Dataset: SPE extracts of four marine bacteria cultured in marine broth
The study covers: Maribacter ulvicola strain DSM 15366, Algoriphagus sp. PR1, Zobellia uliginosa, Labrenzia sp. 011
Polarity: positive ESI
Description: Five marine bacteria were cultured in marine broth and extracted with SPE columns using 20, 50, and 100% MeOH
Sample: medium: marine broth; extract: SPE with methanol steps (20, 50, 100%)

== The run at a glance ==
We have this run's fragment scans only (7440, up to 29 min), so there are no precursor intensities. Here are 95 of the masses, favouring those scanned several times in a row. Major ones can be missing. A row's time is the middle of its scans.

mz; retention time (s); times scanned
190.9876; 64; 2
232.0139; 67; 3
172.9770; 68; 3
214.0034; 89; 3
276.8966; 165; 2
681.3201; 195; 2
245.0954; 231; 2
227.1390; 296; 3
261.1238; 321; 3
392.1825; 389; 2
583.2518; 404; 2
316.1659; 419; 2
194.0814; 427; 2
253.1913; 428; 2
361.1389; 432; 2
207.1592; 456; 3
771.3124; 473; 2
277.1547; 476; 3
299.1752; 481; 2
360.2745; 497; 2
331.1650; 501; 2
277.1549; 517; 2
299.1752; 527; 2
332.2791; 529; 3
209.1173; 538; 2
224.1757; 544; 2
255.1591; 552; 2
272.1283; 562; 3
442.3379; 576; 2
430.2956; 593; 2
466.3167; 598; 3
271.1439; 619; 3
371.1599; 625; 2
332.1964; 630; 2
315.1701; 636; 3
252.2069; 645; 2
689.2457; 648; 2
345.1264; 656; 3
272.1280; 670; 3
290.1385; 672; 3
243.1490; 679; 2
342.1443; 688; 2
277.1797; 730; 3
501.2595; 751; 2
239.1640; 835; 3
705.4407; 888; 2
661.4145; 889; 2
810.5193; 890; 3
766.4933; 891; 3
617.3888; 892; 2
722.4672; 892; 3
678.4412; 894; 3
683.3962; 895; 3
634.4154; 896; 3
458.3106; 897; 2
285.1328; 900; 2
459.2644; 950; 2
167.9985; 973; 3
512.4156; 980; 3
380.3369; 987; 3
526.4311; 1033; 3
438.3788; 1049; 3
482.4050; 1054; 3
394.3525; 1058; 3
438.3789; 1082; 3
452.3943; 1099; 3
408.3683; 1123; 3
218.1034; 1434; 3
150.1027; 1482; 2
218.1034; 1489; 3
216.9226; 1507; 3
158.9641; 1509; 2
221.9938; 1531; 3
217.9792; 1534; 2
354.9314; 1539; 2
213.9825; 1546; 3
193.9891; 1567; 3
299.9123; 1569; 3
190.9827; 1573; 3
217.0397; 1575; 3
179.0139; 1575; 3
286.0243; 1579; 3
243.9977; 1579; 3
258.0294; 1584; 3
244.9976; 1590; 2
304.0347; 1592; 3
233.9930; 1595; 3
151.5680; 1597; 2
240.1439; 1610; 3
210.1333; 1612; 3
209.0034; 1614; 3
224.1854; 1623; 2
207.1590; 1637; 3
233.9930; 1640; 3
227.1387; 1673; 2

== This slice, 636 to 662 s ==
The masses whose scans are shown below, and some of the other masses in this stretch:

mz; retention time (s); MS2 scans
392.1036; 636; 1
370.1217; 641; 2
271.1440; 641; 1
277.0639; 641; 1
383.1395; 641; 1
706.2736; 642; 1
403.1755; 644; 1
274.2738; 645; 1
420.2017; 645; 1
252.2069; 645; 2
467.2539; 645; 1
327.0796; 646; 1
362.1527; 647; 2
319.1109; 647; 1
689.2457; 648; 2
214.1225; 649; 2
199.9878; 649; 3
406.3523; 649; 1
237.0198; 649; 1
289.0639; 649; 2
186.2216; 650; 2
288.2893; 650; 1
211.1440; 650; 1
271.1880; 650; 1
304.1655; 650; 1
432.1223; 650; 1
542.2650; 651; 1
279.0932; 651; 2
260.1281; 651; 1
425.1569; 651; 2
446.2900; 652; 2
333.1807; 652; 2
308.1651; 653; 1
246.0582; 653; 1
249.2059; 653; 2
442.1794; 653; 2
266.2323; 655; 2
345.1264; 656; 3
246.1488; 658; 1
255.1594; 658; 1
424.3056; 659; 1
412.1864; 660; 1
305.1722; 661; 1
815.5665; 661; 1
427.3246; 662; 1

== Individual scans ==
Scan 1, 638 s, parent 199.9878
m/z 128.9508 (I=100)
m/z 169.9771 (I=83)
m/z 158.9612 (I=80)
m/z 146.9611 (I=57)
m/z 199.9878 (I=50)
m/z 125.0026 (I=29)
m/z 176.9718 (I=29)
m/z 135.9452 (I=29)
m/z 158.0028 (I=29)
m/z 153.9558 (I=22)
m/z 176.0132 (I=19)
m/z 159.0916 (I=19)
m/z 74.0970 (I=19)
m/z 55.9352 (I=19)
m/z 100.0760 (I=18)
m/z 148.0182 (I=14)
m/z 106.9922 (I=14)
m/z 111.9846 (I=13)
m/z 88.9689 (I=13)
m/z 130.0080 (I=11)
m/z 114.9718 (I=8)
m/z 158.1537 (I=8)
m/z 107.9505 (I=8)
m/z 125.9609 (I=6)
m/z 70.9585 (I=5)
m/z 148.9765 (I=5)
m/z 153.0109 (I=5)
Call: Reads as iron adduct ion (FeC5H8N2O3+). Confidence 0.93.

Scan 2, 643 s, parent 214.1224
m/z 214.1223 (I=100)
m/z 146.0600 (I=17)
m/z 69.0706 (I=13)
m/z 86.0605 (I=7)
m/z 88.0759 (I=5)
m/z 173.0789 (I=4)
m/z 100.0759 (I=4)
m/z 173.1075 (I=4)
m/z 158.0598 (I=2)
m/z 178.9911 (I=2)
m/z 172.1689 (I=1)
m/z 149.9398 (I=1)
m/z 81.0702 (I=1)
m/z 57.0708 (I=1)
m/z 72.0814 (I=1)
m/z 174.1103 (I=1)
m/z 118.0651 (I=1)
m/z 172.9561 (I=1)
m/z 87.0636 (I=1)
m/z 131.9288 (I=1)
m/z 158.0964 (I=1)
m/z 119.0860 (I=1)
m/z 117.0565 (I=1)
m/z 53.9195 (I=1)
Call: Likely formula C14H15NO ([M+H]+, ion C14H16NO+). Confidence 0.85.
Fragment ions: m/z 57.0708 C4H9+; m/z 69.0706 C5H9+; m/z 72.0814 C4H10N+; m/z 81.0702 C6H9+; m/z 86.0605 C4H8NO+; m/z 88.0759 C4H10NO+; m/z 100.0759 C5H10NO+; m/z 118.0651 C8H8N+; m/z 119.0860 C9H11+; m/z 146.0600 C9H8NO+; m/z 158.0598 C10H8NO+; m/z 158.0964 C11H12N+; m/z 214.1223 precursor

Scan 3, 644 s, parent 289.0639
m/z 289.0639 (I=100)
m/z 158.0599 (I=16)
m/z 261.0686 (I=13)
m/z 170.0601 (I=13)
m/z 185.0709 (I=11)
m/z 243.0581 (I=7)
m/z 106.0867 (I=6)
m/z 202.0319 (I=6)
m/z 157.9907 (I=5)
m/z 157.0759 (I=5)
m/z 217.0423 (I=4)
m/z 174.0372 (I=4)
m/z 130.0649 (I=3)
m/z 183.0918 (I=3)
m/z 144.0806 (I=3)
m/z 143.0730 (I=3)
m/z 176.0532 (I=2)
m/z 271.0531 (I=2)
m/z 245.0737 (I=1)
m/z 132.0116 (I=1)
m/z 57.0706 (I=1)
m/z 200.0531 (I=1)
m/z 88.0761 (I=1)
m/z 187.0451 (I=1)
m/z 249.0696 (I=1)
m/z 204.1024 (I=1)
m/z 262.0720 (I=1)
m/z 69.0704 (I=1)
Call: Ion formula C14H13N2O3S+; adduct and structure open. Confidence 0.99.
Fragment ions: m/z 130.0649 C9H8N+; m/z 132.0116 C4H6NO2S+; m/z 143.0730 C10H9N+•; m/z 144.0806 C10H10N+; m/z 157.0759 C10H9N2+; m/z 157.9907 C5H4NO3S+; m/z 158.0599 C10H8NO+; m/z 170.0601 C11H8NO+; m/z 174.0372 C10H8NS+; m/z 176.0532 C10H10NS+; m/z 183.0918 C12H11N2+; m/z 185.0709 C11H9N2O+; m/z 200.0531 C12H10NS+; m/z 202.0319 C11H8NOS+; m/z 217.0423 C11H9N2OS+; m/z 243.0581 C13H11N2OS+; m/z 245.0737 C13H13N2OS+; m/z 261.0686 C13H13N2O2S+; m/z 271.0531 C14H11N2O2S+; m/z 289.0639 precursor

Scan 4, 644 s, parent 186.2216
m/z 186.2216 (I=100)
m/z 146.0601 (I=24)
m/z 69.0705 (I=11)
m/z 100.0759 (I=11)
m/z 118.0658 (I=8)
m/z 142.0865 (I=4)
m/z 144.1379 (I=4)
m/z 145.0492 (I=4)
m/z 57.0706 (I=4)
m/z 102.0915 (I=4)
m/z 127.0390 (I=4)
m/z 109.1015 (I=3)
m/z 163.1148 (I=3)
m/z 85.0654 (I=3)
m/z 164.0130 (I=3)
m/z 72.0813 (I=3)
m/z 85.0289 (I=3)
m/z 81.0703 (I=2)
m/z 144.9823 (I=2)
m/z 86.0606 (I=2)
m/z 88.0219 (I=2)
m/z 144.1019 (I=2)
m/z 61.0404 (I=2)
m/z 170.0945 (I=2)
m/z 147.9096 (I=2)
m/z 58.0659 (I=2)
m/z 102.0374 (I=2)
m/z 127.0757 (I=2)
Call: Fragments with one fitting formula: 72.0813 C4H10N+, 58.0659 C3H8N+, 57.0706 C4H9+.

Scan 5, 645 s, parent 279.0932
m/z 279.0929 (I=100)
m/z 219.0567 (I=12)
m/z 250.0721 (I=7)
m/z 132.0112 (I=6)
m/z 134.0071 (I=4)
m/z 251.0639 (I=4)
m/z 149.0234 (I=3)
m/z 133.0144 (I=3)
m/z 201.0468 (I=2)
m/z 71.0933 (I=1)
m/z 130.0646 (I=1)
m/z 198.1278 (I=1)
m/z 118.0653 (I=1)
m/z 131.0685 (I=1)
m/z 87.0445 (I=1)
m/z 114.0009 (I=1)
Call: Neutral losses: C6H6 to 201.0468. Fragments with one fitting formula: 118.0653 C8H8N+.

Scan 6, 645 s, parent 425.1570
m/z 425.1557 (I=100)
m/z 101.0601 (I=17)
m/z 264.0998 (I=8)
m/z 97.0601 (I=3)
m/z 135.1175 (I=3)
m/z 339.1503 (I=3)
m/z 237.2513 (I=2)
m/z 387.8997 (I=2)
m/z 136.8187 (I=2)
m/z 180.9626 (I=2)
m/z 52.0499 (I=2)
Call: Likely formula C22H26O7 ([M+Na]+, ion C22H26NaO7+). This ion alone may not settle the call. Confidence 0.91.
Fragment ions: m/z 101.0601 C5H9O2+; m/z 135.1175 C10H15+; m/z 264.0998 C14H16O5+•; m/z 425.1557 precursor

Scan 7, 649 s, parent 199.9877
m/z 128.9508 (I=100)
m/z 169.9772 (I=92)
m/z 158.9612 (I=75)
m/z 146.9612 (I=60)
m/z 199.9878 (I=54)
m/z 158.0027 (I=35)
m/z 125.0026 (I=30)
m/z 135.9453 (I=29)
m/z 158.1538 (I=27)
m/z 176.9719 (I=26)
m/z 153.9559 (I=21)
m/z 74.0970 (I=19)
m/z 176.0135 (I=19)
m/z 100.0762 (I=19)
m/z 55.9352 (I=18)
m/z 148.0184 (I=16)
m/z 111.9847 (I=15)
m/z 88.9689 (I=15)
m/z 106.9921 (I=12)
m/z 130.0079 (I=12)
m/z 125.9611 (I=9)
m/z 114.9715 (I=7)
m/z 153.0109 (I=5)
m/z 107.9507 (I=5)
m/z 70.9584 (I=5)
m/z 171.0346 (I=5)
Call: Reads as iron adduct ion (FeC5H8N2O3+). Confidence 0.93.

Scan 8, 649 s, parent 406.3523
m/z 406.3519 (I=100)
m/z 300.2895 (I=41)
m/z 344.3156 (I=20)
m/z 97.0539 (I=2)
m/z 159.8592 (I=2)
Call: Likely formula C22H47NO5 ([M+H]+, ion C22H48NO5+). Confidence 0.72.
Fragment ions: m/z 300.2895 C18H38NO2+; m/z 344.3156 C20H42NO3+; m/z 406.3519 precursor
Possible structures for C22H47NO5 [M+H]+ (probability): CCCCCCCCCCCCN(CCOCCO)CCOCCOCCO, p=0.15; other, p=0.85

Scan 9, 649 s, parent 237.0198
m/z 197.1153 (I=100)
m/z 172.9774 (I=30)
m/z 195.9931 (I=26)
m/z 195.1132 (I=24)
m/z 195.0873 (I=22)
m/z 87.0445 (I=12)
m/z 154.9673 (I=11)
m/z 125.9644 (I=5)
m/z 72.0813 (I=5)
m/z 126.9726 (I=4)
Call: Fragments with one fitting formula: 87.0445 C4H7O2+.

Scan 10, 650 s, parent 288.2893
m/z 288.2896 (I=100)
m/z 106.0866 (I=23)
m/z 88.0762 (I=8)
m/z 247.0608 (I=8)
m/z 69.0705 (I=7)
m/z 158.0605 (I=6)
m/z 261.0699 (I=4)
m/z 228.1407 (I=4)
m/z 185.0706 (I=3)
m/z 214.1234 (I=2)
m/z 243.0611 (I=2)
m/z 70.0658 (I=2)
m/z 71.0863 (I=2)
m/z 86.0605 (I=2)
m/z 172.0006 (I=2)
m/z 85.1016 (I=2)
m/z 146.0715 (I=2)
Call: Ion formula C17H38NO2+; adduct and structure open. Confidence 0.95.
Fragment ions: m/z 69.0705 C5H9+; m/z 70.0658 C4H8N+; m/z 71.0863 C5H11+; m/z 85.1016 C6H13+; m/z 86.0605 C4H8NO+; m/z 88.0762 C4H10NO+; m/z 106.0866 C4H12NO2+; m/z 288.2896 precursor
Possible structures for C17H34O2 [M+NH4]+ (probability): Methyl hexadecanoate, CCCCCCCCCCCCCCCC(=O)OC, p=0.22; FA 17:0, CCCCCCCCCCCCCCCCC(=O)O, p=0.07; other, p=0.71

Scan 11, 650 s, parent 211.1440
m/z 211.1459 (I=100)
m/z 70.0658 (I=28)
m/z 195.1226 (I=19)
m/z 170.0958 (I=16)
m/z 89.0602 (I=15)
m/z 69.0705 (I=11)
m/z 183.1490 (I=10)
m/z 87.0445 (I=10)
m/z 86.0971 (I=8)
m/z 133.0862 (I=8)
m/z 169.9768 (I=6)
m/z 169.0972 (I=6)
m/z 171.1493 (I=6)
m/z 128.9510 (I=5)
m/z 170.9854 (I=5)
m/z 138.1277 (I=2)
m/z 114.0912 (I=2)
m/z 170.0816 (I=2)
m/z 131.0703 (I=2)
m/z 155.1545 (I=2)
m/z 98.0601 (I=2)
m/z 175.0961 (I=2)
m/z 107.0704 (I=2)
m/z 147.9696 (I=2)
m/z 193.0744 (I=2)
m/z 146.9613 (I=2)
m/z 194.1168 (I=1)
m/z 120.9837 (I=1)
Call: Neutral losses: CO to 183.1490, C3H6 to 169.0972. Fragments with one fitting formula: 171.1493 C9H19N2O+, 155.1545 C9H19N2+, 138.1277 C9H16N+, 98.0601 C5H8NO+, 89.0602 C4H9O2+, 87.0445 C4H7O2+, 86.0971 C5H12N+, 70.0658 C4H8N+, 69.0705 C5H9+.

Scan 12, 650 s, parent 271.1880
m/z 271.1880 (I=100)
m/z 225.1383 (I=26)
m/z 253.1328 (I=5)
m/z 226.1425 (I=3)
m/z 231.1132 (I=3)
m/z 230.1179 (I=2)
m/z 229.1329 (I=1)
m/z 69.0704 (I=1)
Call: Ion formula C13H28NaO4+; adduct and structure open. This ion alone may not settle the call.

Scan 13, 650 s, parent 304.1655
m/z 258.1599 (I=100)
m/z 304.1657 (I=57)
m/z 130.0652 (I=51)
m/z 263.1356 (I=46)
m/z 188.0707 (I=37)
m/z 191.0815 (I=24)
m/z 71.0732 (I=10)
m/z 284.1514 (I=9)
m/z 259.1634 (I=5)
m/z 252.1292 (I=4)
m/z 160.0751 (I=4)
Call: Tentative composition C16H22N3O3+. Confidence 0.81.
Fragment ions: m/z 130.0652 C9H8N+; m/z 160.0751 C10H10NO+; m/z 188.0707 C11H10NO2+; m/z 191.0815 C10H11N2O2+; m/z 258.1599 C15H20N3O+; m/z 304.1657 precursor

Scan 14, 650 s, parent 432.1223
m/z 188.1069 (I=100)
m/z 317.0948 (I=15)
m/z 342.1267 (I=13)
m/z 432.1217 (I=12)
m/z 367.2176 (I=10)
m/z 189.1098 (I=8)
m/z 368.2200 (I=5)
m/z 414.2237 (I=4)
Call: Tentative formulas, best first: C20H22N3O6S+ 0.54. Top candidate: [M+H]+ of C20H21N3O6S. Under C20H22N3O6S+: fragments: 342.1267 C18H20N3O2S+, 317.0948 C16H17N2O3S+, 188.1069 C12H14NO+.

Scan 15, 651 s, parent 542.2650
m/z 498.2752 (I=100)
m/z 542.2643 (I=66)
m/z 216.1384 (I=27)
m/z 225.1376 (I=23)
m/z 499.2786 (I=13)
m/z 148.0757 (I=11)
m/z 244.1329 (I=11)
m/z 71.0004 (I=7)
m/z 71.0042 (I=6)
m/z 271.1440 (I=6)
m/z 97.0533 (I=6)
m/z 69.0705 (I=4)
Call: Tentative formulas, best first: C32H36N3O5+ 0.08. Neutral losses: CO2 to 498.2752.

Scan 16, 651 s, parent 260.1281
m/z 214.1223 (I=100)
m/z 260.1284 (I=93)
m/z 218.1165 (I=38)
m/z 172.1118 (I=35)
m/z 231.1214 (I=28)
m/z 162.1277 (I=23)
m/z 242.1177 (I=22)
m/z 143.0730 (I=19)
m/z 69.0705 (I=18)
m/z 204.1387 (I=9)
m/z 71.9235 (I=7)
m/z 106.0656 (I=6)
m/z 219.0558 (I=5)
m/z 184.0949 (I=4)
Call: Likely formula C15H17NO3 ([M+H]+, ion C15H18NO3+). Confidence 0.91.
Fragment ions: m/z 69.0705 C5H9+; m/z 106.0656 C7H8N+; m/z 143.0730 C10H9N+•; m/z 162.1277 C11H16N+; m/z 172.1118 C12H14N+; m/z 204.1387 C13H18NO+; m/z 214.1223 C14H16NO+; m/z 218.1165 C13H16NO2+; m/z 242.1177 C15H16NO2+; m/z 260.1284 precursor

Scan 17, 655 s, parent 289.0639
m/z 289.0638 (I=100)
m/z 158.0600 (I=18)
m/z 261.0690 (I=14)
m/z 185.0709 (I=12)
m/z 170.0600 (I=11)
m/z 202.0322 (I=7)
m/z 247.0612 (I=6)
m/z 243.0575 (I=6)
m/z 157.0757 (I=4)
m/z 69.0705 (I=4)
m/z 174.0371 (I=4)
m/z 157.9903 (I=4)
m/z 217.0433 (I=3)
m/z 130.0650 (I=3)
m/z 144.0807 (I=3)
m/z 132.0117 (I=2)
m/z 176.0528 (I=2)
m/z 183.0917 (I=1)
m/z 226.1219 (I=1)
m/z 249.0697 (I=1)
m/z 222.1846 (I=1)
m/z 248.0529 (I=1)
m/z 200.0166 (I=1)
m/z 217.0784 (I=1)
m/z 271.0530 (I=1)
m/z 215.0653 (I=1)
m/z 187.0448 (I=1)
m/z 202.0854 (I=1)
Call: Ion formula C14H13N2O3S+; adduct and structure open. Confidence 0.99.
Fragment ions: m/z 130.0650 C9H8N+; m/z 132.0117 C4H6NO2S+; m/z 144.0807 C10H10N+; m/z 157.0757 C10H9N2+; m/z 157.9903 C5H4NO3S+; m/z 158.0600 C10H8NO+; m/z 170.0600 C11H8NO+; m/z 174.0371 C10H8NS+; m/z 176.0528 C10H10NS+; m/z 183.0917 C12H11N2+; m/z 185.0709 C11H9N2O+; m/z 200.0166 C11H6NOS+; m/z 202.0322 C11H8NOS+; m/z 202.0854 C12H12NO2+; m/z 217.0433 C11H9N2OS+; m/z 217.0784 C12H13N2S+; m/z 243.0575 C13H11N2OS+; m/z 261.0690 C13H13N2O2S+; m/z 271.0530 C14H11N2O2S+; m/z 289.0638 precursor

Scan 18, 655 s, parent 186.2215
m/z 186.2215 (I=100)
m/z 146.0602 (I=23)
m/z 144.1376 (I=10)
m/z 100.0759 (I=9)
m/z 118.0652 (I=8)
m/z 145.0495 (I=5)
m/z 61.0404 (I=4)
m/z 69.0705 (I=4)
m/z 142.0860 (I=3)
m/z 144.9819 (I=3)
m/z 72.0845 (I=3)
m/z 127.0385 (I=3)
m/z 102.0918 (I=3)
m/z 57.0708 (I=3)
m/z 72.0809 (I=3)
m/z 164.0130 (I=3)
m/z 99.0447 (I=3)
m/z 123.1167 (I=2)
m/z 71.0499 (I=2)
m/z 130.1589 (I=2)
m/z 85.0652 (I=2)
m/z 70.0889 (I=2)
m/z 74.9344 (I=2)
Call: Ion formula C12H28N+; adduct and structure open.

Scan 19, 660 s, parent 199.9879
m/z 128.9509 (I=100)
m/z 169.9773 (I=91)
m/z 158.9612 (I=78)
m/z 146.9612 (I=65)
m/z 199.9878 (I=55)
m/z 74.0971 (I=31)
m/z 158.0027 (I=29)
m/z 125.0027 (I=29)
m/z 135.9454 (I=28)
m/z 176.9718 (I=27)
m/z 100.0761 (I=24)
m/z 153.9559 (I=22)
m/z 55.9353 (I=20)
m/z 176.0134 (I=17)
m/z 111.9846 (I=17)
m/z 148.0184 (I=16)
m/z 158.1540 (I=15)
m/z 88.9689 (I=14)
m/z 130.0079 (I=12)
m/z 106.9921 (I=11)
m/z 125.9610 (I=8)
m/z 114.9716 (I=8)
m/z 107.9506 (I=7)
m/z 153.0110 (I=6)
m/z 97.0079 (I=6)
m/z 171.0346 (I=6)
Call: Reads as iron adduct ion (FeC5H8N2O3+). Confidence 0.93.

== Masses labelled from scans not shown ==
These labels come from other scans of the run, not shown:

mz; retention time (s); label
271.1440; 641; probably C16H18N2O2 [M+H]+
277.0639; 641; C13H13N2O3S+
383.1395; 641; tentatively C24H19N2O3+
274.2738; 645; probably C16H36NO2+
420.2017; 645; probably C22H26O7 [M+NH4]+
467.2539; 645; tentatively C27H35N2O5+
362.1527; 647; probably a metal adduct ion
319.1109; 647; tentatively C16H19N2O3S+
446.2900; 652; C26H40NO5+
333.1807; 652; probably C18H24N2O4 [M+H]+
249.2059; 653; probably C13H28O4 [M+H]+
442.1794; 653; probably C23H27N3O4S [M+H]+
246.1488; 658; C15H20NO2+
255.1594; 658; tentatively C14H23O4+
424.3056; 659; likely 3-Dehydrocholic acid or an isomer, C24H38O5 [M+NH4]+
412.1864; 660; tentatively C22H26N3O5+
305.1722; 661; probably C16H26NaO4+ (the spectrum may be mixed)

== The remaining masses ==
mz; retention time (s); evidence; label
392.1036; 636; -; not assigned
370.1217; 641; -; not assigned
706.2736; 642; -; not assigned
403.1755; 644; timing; probably [M+H]+ of the molecule that gives 420.2017 (C22H26O7)
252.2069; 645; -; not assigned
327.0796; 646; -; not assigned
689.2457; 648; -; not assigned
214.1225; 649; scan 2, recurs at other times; probably C14H15NO [M+H]+ (perhaps background, or a peak's tail)
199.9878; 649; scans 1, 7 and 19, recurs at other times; probably an iron adduct ion (perhaps background, or a peak's tail)
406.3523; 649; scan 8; probably C22H47NO5 [M+H]+
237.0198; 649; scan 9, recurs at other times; not assigned (perhaps background, or a peak's tail)
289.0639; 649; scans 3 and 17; C14H13N2O3S+
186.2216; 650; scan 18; probably C12H28N+
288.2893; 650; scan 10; C17H38NO2+
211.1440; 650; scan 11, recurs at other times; not assigned (perhaps background, or a peak's tail)
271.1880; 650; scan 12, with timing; probably [M+Na]+ of the molecule that gives 249.2059 (C13H28O4)
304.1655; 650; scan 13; tentatively C16H22N3O3+
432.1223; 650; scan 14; not assigned
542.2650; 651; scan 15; not assigned
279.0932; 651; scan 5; not assigned
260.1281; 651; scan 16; probably C15H17NO3 [M+H]+
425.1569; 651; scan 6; probably C22H26O7 [M+Na]+
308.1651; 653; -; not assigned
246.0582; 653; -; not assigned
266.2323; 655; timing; probably [M+NH4]+ of the molecule that gives 249.2059 (C13H28O4)
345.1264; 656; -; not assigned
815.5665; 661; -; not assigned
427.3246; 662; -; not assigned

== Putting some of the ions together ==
- At 645 s, 2 masses probably come from one molecule, C22H26O7: 420.2017 [M+NH4]+ and 403.1755 [M+H]+.
- At 653 s, 3 masses probably come from one molecule, C13H28O4: 249.2059 [M+H]+, 271.1880 [M+Na]+ and 266.2323 [M+NH4]+.